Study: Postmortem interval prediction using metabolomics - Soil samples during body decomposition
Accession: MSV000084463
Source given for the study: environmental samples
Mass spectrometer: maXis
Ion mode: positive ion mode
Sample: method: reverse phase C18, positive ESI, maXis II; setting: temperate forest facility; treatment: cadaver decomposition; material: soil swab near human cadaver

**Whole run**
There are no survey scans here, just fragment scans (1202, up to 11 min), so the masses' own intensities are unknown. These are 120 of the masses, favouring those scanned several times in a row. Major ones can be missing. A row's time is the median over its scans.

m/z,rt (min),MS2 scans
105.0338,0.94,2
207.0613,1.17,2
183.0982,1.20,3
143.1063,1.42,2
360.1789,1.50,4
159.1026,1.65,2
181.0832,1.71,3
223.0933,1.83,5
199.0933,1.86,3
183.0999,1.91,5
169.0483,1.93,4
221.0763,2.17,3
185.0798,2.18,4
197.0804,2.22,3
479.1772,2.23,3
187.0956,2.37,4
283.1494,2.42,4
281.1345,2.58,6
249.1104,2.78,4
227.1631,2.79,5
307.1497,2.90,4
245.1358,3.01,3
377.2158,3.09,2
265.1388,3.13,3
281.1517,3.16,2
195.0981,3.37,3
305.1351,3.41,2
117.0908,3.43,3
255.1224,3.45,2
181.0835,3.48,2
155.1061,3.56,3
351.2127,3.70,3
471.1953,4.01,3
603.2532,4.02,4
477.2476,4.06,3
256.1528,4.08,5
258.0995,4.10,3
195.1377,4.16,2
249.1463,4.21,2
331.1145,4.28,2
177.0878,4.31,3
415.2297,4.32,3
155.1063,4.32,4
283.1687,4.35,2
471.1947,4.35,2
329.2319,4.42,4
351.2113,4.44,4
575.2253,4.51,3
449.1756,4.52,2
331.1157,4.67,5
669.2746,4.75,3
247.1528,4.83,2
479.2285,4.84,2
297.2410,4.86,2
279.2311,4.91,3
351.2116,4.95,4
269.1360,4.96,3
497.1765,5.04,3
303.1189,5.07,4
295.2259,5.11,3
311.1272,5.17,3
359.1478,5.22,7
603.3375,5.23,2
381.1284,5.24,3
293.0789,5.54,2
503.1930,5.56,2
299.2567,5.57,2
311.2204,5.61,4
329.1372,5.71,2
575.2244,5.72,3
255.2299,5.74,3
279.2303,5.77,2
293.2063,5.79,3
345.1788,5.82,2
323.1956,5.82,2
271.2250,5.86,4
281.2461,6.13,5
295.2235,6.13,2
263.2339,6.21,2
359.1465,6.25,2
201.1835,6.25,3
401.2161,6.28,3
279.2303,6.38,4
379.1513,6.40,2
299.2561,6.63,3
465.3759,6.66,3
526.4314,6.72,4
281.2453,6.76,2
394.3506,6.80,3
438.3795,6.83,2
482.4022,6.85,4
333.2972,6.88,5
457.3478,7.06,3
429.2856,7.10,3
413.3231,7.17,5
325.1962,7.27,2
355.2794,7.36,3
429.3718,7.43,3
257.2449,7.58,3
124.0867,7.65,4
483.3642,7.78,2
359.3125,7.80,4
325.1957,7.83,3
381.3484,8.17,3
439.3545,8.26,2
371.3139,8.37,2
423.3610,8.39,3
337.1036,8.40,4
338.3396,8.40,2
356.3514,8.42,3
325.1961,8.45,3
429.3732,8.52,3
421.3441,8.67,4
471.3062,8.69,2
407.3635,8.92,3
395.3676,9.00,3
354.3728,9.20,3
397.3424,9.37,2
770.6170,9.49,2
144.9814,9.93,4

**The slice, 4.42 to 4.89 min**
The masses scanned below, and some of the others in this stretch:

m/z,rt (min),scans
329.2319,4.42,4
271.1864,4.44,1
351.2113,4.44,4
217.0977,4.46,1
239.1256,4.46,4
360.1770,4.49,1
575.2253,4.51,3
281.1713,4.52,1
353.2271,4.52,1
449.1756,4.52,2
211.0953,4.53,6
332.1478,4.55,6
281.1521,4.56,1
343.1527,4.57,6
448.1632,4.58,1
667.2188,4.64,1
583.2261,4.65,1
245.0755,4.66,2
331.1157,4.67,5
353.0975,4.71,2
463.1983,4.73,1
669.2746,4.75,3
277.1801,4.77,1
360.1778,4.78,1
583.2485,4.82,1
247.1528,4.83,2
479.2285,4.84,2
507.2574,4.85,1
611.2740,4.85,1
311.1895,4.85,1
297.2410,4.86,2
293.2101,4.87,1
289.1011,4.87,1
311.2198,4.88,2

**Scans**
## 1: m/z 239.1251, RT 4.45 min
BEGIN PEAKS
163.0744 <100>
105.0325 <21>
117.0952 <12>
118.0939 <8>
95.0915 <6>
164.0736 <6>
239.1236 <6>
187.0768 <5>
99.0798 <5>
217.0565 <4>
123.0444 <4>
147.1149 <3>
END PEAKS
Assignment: Ion C13H19O4+, likely [M+H]+ of C13H18O4; structure open. Estimated probability 0.96. Likely class: Benzene and substituted derivatives.
Peak assignments:
- 99.0798 C6H11O+
- 105.0325 C7H5O+
- 163.0744 C10H11O2+ (C3H8O2 lost)
- 187.0768 C12H11O2+

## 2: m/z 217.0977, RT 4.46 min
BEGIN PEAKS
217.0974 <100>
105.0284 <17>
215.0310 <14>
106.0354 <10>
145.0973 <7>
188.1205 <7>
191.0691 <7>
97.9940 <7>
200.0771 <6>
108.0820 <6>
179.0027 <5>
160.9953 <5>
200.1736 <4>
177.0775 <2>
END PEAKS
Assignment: Tentative composition C12H13N2O2+. This scan alone may not settle the call.

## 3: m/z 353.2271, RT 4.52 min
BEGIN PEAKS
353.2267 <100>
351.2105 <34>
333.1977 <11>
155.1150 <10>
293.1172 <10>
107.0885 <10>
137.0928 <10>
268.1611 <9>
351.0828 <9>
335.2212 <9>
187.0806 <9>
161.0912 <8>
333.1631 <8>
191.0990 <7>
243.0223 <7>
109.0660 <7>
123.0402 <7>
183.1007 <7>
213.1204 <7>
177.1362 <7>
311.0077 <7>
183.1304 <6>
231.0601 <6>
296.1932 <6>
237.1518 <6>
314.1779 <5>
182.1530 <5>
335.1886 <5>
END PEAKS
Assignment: Tentative composition C18H34NaO5+. Another ion of the same compound would help confirm this.

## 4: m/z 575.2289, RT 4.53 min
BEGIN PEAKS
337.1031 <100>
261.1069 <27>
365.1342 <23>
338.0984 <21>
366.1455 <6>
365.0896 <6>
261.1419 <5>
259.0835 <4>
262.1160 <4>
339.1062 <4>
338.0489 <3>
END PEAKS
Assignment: Tentative composition C31H36NaO9+. This scan alone may not settle the call. Estimated probability 0.67.
Peak assignments:
- 261.1069 C13H18NaO4+
- 365.0896 C17H17O9+

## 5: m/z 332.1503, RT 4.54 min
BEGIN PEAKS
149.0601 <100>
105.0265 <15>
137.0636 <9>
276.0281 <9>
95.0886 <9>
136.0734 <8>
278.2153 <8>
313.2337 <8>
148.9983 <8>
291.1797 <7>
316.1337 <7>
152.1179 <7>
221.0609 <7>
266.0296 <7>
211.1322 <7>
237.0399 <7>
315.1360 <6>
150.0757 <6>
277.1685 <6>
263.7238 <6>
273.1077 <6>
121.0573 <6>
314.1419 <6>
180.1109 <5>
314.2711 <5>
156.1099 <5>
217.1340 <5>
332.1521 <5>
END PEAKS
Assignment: Ion C18H22NO5+, likely [M+NH4]+ of C18H18O5; structure open. This scan alone may not settle the call. Estimated probability 0.71.
Ranked candidates for C18H18O5 [M+NH4]+:
- Diethylene glycol dibenzoate, O=C(OCCOCCOC(=O)c1ccccc1)c1ccccc1, p=32%
- not listed, p=68%
Peak assignments:
- 149.0601 C9H9O2+
- 150.0757 C5H12NO4+
- 211.1322 C12H19O3+
- 221.0609 C15H9O2+
- 314.1419 C18H20NO4+ (H2O lost)
- 332.1521 precursor

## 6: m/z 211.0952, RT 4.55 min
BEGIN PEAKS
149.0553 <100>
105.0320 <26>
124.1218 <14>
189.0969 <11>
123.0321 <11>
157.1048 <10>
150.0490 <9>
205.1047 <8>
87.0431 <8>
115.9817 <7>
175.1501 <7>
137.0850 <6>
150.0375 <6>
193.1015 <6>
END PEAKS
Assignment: Tentative composition C11H15O4+. Much of the strong signal is not assigned to this ion.

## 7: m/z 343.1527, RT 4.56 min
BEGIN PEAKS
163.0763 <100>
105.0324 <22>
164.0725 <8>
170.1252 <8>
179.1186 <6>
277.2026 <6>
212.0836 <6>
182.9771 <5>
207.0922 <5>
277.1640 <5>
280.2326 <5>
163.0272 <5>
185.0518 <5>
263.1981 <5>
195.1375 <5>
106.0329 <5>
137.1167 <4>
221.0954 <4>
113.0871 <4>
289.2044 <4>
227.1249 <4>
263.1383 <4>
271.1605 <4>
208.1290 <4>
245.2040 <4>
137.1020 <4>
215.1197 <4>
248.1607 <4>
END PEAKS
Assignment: [M+H]+ of C20H22O5; probably Di(propylene glycol) dibenzoate, CC(COCC(C)OC(=O)c1ccccc1)OC(=O)c1ccccc1 or a near isomer. Estimated probability 0.75.
Ranked candidates for C20H22O5 [M+H]+:
- Di(propylene glycol) dibenzoate, CC(COCC(C)OC(=O)c1ccccc1)OC(=O)c1ccccc1, p=46%
- 2-(2-benzoyloxypropoxy)propyl benzoate, CC(COC(=O)c1ccccc1)OCC(C)OC(=O)c1ccccc1, p=7%
- 3-(3-benzoyloxypropoxy)propyl benzoate, O=C(OCCCOCCCOC(=O)c1ccccc1)c1ccccc1, p=6%
- not listed, p=41%
Peak assignments:
- 105.0324 C7H5O+
- 163.0763 C10H11O2+
- 195.1375 C12H19O2+
- 221.0954 C16H13O+

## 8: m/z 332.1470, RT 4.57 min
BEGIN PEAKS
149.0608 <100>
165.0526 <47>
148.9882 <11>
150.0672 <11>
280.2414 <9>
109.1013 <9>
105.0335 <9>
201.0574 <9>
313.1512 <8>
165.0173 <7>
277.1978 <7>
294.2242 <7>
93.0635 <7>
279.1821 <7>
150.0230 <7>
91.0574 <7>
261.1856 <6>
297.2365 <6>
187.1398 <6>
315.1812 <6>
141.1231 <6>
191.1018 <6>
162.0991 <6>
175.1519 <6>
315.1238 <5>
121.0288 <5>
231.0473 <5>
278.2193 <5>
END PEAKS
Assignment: Tentative composition C18H22NO5+. This scan alone may not settle the call. Estimated probability 0.80.
Peak assignments:
- 105.0335 C7H5O+
- 109.1013 C8H13+
- 121.0288 C7H5O2+
- 149.0608 C9H9O2+
- 165.0173 C8H5O4+
- 165.0526 C9H9O3+
- 315.1238 C18H19O5+ (NH3 lost)

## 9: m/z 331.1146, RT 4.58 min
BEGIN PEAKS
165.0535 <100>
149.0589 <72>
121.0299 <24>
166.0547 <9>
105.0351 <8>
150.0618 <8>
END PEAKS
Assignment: Ion C18H19O6+, likely [M+H]+ of C18H18O6; structure open. Estimated probability 0.94.
Ranked candidates for C18H18O6 [M+H]+:
- O=C(OCCOCCOC(=O)c1ccc(O)cc1)c1ccccc1 (in silico), p=15%
- O=C(OCCOCCOC(=O)c1ccccc1O)c1ccccc1 (in silico), p=3%
- not listed, p=82%
Peak assignments:
- 105.0351 C7H5O+
- 121.0299 C7H5O2+
- 149.0589 C9H9O2+
- 165.0535 C9H9O3+

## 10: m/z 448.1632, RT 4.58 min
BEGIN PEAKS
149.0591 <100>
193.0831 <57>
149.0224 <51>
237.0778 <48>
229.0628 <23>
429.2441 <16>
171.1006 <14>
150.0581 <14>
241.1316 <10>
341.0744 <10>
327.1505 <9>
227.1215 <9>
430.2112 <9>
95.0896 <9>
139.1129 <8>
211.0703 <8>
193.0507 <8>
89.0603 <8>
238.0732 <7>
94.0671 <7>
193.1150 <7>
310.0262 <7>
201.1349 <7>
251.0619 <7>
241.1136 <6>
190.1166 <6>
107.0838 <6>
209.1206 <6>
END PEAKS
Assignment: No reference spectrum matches. No formula scored well. Low-mass fragments fit 89.0603 C4H9O2+.

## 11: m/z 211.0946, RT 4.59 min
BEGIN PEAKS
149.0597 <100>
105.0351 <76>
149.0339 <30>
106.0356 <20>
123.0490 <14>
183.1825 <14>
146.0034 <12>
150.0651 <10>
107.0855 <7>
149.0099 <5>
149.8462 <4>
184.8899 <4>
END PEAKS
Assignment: [M+H]+ of C11H14O4, probably 2-(2-Hydroxyethoxy)ethyl benzoate, O=C(OCCOCCO)c1ccccc1. This scan alone may not settle the call. Estimated probability 0.77.
Ranked candidates for C11H14O4 [M+H]+:
- 2-(2-Hydroxyethoxy)ethyl benzoate, O=C(OCCOCCO)c1ccccc1, p=77%
- not listed, p=23%
Peak assignments:
- 105.0351 C7H5O+ benzoyl
- 107.0855 C8H11+
- 149.0597 C9H9O2+ (piece *CCOC(=O)c1ccccc1)

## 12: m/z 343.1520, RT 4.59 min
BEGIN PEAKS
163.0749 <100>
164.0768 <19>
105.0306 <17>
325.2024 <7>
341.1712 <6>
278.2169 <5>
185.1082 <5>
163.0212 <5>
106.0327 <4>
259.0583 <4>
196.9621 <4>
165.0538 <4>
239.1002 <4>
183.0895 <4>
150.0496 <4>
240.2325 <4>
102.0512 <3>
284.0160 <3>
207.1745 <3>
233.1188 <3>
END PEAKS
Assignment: [M+H]+ of C20H22O5; probably Di(propylene glycol) dibenzoate, CC(COCC(C)OC(=O)c1ccccc1)OC(=O)c1ccccc1 or a near isomer. This scan alone may not settle the call. Estimated probability 0.70.
Ranked candidates for C20H22O5 [M+H]+:
- Di(propylene glycol) dibenzoate, CC(COCC(C)OC(=O)c1ccccc1)OC(=O)c1ccccc1, p=47%
- 2-(2-benzoyloxypropoxy)propyl benzoate, CC(COC(=O)c1ccccc1)OCC(C)OC(=O)c1ccccc1, p=4%
- not listed, p=49%
Peak assignments:
- 163.0749 C10H11O2+
- 165.0538 C9H9O3+
- 259.0583 C14H11O5+ (C6H12 lost)

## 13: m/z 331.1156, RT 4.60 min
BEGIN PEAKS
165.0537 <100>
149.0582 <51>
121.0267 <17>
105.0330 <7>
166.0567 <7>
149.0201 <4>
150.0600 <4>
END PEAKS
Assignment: Ion C18H19O6+, likely [M+H]+ of C18H18O6; structure open. Estimated probability 0.98.
Ranked candidates for C18H18O6 [M+H]+:
- O=C(OCCOCCOC(=O)c1ccc(O)cc1)c1ccccc1 (in silico), p=17%
- O=C(OCCOCCOC(=O)c1ccccc1O)c1ccccc1 (in silico), p=6%
- not listed, p=77%
Peak assignments:
- 105.0330 C7H5O+
- 121.0267 C7H5O2+
- 149.0582 C9H9O2+
- 165.0537 C9H9O3+

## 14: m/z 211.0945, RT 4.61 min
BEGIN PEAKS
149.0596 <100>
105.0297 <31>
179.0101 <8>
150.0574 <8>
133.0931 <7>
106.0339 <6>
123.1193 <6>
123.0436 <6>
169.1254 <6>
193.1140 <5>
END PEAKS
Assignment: [M+H]+ of C11H14O4, probably 2-(2-Hydroxyethoxy)ethyl benzoate, O=C(OCCOCCO)c1ccccc1. This scan alone may not settle the call. Estimated probability 0.76.
Ranked candidates for C11H14O4 [M+H]+:
- 2-(2-Hydroxyethoxy)ethyl benzoate, O=C(OCCOCCO)c1ccccc1, p=76%
- not listed, p=24%
Peak assignments:
- 123.0436 C7H7O2+ (piece *OC(=O)c1ccccc1)
- 149.0596 C9H9O2+ (piece *CCOC(=O)c1ccccc1)

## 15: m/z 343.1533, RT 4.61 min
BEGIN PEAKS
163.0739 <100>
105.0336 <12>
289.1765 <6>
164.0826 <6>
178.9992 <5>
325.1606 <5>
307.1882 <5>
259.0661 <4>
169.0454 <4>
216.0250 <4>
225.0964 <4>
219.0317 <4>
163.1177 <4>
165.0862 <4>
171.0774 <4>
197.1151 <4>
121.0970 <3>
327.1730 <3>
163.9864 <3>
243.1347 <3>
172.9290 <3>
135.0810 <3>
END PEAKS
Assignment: [M+H]+ of C20H22O5; best candidate, uncertain: Di(propylene glycol) dibenzoate, CC(COCC(C)OC(=O)c1ccccc1)OC(=O)c1ccccc1. Estimated probability 0.52.
Ranked candidates for C20H22O5 [M+H]+:
- Di(propylene glycol) dibenzoate, CC(COCC(C)OC(=O)c1ccccc1)OC(=O)c1ccccc1, p=52%
- 2-(2-benzoyloxypropoxy)propyl benzoate, CC(COC(=O)c1ccccc1)OCC(C)OC(=O)c1ccccc1, p=5%
- not listed, p=43%
Peak assignments:
- 105.0336 C7H5O+
- 163.0739 C10H11O2+

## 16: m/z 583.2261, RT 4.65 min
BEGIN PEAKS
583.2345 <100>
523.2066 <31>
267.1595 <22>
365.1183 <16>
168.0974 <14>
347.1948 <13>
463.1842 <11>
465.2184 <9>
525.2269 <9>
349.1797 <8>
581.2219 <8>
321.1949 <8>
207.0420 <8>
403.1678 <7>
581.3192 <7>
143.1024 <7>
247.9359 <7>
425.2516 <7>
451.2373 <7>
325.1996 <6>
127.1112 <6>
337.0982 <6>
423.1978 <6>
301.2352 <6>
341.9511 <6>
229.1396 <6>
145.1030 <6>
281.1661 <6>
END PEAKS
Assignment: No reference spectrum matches. No formula scored well. Precursor loses C2H4O2 to 523.2066, C6H12O6 to 403.1678.

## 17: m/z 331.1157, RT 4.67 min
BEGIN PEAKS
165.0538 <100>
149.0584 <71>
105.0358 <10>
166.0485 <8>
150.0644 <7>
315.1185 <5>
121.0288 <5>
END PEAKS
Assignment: Ion C18H19O6+, likely [M+H]+ of C18H18O6; structure open. Estimated probability 0.95.
Ranked candidates for C18H18O6 [M+H]+:
- O=C(OCCOCCOC(=O)c1ccc(O)cc1)c1ccccc1 (in silico), p=8%
- O=C(OCCOCCOC(=O)c1ccccc1O)c1ccccc1 (in silico), p=5%
- not listed, p=87%
Peak assignments:
- 121.0288 C7H5O2+
- 149.0584 C9H9O2+
- 165.0538 C9H9O3+

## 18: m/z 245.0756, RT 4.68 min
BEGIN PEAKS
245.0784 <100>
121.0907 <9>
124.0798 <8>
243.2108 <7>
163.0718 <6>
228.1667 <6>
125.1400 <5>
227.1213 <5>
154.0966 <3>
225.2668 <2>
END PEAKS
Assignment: Composition C12H14NaO4+; not identified further. Another ion of the same compound would help confirm this.

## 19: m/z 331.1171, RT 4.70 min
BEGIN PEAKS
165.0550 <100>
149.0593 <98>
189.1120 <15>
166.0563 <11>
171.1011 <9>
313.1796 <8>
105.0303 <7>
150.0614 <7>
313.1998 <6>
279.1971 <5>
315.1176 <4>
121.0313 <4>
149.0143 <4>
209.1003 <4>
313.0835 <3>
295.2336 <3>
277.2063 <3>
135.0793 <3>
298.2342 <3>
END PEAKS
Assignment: Ion C18H19O6+, likely [M+H]+ of C18H18O6; structure open. This scan alone may not settle the call. Estimated probability 0.92.
Ranked candidates for C18H18O6 [M+H]+:
- O=C(OCCOCCOC(=O)c1ccc(O)cc1)c1ccccc1 (in silico), p=7%
- O=C(OCCOCCOC(=O)c1ccccc1O)c1ccccc1 (in silico), p=4%
- not listed, p=89%
Peak assignments:
- 149.0593 C9H9O2+
- 165.0550 C9H9O3+

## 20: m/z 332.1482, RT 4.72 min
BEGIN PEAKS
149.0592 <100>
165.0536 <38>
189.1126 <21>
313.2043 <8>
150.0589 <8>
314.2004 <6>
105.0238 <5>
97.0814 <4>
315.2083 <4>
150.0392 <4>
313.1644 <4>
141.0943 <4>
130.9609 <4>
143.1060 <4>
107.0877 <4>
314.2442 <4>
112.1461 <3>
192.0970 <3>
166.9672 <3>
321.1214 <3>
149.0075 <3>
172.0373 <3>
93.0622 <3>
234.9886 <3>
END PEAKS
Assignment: Composition C18H22NO5+; not identified further. Estimated probability 0.93.
Peak assignments:
- 149.0592 C9H9O2+
- 165.0536 C9H9O3+
- 189.1126 C9H17O4+

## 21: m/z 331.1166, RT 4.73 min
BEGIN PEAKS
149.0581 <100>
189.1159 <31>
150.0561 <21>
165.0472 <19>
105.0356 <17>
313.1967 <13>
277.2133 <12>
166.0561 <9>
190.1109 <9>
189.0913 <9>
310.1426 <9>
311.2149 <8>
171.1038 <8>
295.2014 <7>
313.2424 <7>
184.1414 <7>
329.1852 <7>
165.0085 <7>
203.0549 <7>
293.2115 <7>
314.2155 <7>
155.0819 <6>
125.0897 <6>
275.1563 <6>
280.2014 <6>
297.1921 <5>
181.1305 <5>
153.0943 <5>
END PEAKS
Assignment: Composition C18H19O6+; not identified further. This scan alone may not settle the call. Much of the strong signal is not assigned to this ion.

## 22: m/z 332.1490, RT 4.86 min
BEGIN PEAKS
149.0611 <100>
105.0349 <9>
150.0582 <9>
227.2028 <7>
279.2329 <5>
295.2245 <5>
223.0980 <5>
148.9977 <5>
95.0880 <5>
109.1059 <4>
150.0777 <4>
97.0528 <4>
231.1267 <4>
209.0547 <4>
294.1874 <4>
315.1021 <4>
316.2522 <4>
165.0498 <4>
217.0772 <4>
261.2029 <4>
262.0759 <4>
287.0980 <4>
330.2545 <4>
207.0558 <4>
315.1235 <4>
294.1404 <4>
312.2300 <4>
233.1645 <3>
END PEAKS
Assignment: Tentative composition C18H22NO5+. Estimated probability 0.60.
Peak assignments:
- 105.0349 C7H5O+
- 149.0611 C9H9O2+
- 150.0777 C5H12NO4+
- 223.0980 C12H15O4+

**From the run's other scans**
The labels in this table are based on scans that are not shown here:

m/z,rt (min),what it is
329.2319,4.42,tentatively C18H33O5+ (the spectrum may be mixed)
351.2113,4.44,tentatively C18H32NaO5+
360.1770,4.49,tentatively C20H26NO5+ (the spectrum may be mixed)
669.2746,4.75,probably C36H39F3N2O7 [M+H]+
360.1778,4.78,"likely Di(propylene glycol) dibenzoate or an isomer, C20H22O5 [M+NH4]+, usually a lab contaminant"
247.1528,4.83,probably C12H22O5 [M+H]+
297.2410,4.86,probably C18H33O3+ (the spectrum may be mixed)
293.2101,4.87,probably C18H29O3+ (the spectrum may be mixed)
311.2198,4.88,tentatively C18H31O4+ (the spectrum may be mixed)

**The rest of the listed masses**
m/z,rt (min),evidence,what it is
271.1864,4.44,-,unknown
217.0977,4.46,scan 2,tentatively C12H13N2O2+
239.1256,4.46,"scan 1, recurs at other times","probably C13H18O4 [M+H]+ (perhaps background, or a peak's tail)"
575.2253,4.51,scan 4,tentatively C31H36NaO9+
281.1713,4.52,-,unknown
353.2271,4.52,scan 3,tentatively C18H34NaO5+
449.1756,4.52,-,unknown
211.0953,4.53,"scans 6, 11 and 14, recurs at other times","likely 2-(2-Hydroxyethoxy)ethyl benzoate, C11H14O4 [M+H]+, usually a lab contaminant (perhaps background, or a peak's tail)"
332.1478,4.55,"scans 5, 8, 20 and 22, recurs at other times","probably C18H18O5 [M+NH4]+ (perhaps background, or a peak's tail)"
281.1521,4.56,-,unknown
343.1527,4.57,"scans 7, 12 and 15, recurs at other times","likely Di(propylene glycol) dibenzoate or an isomer, C20H22O5 [M+H]+, usually a lab contaminant (perhaps background, or a peak's tail)"
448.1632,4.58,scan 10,unknown
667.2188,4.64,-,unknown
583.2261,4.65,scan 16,unknown
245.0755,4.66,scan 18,probably C12H14NaO4+
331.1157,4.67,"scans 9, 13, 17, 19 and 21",probably C18H18O6 [M+H]+
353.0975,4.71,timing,probably [M+Na]+ of the molecule that gives 331.1157 (C18H18O6)
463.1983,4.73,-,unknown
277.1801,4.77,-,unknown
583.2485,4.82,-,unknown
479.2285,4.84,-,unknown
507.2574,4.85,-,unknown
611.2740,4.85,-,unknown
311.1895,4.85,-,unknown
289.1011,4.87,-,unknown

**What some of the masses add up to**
- At 4.67 min, 2 masses probably come from one molecule, C18H18O6: 331.1157 [M+H]+ and 353.0975 [M+Na]+.